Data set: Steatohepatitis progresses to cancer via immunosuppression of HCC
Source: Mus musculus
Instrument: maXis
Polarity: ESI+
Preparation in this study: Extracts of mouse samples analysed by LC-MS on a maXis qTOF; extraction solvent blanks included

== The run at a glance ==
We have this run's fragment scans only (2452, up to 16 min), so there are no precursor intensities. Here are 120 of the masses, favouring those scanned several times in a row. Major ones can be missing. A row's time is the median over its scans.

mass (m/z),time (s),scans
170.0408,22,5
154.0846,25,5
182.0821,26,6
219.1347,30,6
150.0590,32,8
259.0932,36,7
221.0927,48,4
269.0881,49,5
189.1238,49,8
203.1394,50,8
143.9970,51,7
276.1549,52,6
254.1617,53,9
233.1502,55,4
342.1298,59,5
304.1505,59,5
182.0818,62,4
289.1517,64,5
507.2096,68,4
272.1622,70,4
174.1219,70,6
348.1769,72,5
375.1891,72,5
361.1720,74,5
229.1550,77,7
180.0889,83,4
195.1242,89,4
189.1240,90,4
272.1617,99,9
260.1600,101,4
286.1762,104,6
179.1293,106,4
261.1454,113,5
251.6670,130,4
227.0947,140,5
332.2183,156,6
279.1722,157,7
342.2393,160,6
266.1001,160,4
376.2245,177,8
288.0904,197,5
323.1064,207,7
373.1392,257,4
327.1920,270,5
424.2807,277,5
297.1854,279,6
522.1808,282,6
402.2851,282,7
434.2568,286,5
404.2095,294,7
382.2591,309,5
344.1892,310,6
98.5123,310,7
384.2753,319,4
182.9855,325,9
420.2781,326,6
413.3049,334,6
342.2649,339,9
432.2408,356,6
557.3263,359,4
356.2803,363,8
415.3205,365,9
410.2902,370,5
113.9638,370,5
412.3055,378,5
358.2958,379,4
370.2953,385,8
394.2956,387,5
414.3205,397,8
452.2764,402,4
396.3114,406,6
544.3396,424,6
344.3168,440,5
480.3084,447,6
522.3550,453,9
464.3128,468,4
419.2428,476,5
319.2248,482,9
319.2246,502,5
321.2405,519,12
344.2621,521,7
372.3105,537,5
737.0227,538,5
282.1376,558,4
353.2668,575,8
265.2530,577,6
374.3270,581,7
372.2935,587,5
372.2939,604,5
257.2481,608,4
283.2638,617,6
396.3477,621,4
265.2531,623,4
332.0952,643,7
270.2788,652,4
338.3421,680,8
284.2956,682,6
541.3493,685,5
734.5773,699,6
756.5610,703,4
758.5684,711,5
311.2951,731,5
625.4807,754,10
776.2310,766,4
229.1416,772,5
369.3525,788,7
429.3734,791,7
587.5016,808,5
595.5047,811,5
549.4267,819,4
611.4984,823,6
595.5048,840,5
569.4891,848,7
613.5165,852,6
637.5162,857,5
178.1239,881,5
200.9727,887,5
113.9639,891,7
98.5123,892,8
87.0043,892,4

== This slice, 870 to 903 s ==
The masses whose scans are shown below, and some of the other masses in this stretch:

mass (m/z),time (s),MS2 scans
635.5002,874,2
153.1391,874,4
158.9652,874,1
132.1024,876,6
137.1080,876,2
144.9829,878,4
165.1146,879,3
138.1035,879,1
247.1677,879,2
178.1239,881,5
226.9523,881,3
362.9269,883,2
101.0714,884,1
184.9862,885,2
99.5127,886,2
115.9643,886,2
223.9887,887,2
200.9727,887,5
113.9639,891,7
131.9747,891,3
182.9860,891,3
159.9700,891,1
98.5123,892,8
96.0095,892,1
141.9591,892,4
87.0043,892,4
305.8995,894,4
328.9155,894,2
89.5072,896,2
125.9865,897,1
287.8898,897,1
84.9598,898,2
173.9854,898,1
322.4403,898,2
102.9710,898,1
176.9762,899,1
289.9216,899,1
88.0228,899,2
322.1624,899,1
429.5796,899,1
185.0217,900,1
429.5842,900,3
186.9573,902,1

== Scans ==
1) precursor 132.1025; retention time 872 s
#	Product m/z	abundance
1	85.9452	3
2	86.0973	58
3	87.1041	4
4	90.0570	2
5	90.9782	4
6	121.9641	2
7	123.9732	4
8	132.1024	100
Precursor loses CH2O2 to 86.0973. [M+H]+ of C6H13NO2; a weak lead is Leucine, CC(C)CC(N)C(=O)O or something close to it. (p = 0.62)

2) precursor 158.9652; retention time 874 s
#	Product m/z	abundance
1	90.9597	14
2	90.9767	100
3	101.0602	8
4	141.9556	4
Reads as salt cluster ion. A better scan would help confirm this. (p = 0.95)

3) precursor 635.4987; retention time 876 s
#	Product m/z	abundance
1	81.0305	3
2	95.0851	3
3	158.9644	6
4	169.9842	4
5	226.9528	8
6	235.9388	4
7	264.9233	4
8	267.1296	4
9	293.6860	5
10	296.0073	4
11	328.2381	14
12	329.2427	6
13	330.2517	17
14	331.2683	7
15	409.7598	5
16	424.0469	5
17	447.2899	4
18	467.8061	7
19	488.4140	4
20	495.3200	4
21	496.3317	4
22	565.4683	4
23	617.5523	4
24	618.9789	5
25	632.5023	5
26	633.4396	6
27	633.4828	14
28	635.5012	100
Best ion formula, uncertain: C40H68NaO4+. Another ion of the same compound would help confirm this.

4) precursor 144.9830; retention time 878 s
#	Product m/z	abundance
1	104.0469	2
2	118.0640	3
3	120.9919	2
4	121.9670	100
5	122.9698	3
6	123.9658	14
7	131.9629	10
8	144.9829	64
Reads as inorganic or metal-containing ion. (p = 0.80)

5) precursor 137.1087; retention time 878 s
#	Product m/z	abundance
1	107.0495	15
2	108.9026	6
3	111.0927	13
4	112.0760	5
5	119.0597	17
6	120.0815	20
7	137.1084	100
Precursor loses NH3 to 120.0815. Best ion formula, uncertain: C8H13N2+. A better scan would help confirm this.

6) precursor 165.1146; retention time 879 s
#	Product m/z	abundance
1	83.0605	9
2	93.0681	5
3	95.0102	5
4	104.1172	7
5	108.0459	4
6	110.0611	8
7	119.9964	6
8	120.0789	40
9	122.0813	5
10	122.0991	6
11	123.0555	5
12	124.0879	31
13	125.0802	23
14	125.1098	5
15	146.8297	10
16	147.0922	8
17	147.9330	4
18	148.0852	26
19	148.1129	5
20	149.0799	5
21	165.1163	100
Fragments with one fitting formula: 104.1172 C4H14N3+.

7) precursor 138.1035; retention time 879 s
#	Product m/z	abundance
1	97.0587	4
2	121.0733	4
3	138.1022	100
Ion formula C7H12N3+; adduct and structure open. A better scan would help confirm this.

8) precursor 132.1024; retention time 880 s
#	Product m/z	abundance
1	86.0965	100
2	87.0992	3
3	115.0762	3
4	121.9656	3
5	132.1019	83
Ion C6H14NO2+, likely [M+H]+ of C6H13NO2; structure open. (p = 0.99).
Ranked candidates for C6H13NO2 [M+H]+: 2-(propylamino)propanoic acid, CCCNC(C)C(=O)O, p=0.05; Leucine, CC(C)CC(N)C(=O)O, p=0.05; other, p=0.90

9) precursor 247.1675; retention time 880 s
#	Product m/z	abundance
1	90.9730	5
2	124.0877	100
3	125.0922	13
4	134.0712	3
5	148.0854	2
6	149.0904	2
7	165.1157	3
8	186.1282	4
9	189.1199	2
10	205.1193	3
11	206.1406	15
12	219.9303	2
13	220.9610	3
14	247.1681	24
Ion formula C12H19N6+; adduct and structure open. A better scan would help confirm this. (p = 0.97)

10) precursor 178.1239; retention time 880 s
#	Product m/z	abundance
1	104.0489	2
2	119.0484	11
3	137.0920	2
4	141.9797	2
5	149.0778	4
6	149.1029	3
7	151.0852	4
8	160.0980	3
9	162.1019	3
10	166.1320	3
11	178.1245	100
Ion formula C11H16NO+; adduct and structure open. A better scan would help confirm this.

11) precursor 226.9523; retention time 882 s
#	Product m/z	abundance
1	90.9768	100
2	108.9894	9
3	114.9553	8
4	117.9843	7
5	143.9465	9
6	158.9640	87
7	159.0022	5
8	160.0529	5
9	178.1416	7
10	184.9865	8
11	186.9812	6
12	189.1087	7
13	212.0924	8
Reads as salt cluster ion. (p = 0.80)

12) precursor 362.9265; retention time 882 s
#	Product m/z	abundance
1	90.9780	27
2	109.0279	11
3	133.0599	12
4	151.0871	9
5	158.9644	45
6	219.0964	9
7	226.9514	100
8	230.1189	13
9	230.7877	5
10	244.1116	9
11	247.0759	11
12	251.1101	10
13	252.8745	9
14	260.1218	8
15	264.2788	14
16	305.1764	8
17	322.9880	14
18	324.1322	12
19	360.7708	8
Reads as salt cluster ion. A better scan would help confirm this. (p = 0.76)

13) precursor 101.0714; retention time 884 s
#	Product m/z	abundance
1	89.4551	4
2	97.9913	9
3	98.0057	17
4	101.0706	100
Best ion formula, uncertain: C4H9N2O+.

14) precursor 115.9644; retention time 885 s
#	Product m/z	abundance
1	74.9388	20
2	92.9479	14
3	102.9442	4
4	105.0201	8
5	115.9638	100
Reads as inorganic or metal-containing ion. (p = 0.80)

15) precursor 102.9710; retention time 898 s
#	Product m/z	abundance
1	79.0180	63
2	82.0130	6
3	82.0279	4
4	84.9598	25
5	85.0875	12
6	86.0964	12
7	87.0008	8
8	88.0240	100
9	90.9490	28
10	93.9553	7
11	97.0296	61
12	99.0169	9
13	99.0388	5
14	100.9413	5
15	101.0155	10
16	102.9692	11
Precursor loses H2O to 84.9598.

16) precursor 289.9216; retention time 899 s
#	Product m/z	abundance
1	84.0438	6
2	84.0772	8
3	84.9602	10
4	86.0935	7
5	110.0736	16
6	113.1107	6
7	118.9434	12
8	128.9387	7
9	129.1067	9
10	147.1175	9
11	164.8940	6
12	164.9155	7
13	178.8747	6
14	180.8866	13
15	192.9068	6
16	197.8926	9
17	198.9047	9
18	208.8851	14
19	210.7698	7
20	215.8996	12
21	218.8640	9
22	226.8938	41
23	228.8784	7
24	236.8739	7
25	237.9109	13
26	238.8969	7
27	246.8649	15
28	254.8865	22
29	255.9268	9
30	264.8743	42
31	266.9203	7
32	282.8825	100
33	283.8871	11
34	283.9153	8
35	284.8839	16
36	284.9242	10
Precursor loses H2O + NH3 to 254.8865.

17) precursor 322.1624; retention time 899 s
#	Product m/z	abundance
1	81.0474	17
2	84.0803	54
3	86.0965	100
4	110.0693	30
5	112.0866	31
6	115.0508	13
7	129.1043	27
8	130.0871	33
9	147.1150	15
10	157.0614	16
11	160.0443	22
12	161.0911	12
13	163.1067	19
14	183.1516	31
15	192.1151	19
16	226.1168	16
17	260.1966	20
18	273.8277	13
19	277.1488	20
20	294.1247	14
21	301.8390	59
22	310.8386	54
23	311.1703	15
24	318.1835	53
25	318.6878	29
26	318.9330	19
Fragments with one fitting formula: 163.1067 C6H15N2O3+, 161.0911 C6H13N2O3+, 86.0965 C5H12N+, 84.0803 C5H10N+. Often a marker: 86.0965 (leucine or isoleucine immonium), 84.0803 (lysine or pipecolate immonium); isomers are possible.

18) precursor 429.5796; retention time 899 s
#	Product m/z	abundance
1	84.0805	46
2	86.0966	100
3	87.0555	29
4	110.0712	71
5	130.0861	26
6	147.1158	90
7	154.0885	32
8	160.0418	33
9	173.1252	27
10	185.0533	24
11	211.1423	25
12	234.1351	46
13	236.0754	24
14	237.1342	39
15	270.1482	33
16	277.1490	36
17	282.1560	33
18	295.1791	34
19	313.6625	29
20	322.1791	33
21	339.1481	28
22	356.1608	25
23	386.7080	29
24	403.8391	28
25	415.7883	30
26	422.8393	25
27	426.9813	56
Fragments with one fitting formula: 87.0555 C3H7N2O+, 86.0966 C5H12N+, 84.0805 C5H10N+. Often a marker: 86.0966 (leucine or isoleucine immonium), 84.0805 (lysine or pipecolate immonium); isomers are possible.

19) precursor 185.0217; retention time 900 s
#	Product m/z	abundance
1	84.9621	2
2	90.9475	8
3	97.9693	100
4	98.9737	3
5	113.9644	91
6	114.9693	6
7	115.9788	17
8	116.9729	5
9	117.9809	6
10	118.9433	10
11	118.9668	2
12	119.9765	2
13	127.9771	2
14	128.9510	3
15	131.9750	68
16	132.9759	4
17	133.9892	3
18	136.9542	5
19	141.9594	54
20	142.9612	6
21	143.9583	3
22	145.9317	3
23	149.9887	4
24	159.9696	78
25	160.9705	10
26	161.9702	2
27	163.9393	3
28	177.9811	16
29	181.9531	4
Reads as inorganic or metal-containing ion. (p = 0.80)

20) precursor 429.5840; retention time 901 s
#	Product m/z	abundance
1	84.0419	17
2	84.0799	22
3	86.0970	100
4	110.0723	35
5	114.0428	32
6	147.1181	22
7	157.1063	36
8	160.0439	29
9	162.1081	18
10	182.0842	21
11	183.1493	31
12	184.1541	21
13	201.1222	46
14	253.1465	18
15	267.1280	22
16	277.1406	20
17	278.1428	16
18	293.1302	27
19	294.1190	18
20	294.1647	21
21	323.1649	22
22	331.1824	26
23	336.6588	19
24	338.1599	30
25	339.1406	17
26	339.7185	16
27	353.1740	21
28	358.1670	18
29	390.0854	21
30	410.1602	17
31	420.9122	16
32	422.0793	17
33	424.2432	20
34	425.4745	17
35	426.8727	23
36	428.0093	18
Fragments with one fitting formula: 86.0970 C5H12N+, 84.0799 C5H10N+. Often a marker: 86.0970 (leucine or isoleucine immonium), 84.0799 (lysine or pipecolate immonium); isomers are possible.

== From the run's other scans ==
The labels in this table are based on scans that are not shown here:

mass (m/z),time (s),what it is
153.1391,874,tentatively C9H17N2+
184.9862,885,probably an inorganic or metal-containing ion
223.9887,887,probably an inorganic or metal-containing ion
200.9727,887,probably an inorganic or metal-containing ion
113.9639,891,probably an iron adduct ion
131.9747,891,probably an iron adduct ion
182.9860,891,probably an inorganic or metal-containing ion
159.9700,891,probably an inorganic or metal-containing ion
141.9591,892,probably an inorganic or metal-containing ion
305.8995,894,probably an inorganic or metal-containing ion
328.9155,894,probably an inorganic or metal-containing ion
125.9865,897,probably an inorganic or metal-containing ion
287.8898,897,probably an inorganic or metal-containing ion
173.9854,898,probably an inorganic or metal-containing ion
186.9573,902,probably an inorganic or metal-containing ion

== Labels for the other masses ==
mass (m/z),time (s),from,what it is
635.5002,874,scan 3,tentatively C40H68NaO4+
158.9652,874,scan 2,probably a salt cluster ion
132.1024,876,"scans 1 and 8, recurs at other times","tentatively Leucine or an isomer, C6H13NO2 [M+H]+ (perhaps background, or a peak's tail)"
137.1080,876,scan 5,tentatively C8H13N2+
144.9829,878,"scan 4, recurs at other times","probably an inorganic or metal-containing ion (perhaps background, or a peak's tail)"
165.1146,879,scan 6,no label
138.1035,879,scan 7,probably C7H12N3+
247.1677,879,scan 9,probably C12H19N6+
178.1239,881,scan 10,probably C11H16NO+
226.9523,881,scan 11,probably a salt cluster ion
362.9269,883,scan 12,probably a salt cluster ion
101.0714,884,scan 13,tentatively C4H9N2O+
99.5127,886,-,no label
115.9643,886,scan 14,probably an inorganic or metal-containing ion
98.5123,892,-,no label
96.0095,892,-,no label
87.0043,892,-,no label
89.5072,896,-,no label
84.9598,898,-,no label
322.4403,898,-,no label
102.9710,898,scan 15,no label
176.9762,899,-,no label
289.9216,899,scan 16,no label
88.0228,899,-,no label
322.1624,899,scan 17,no label
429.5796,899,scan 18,no label
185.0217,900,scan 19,probably an inorganic or metal-containing ion
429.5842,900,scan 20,no label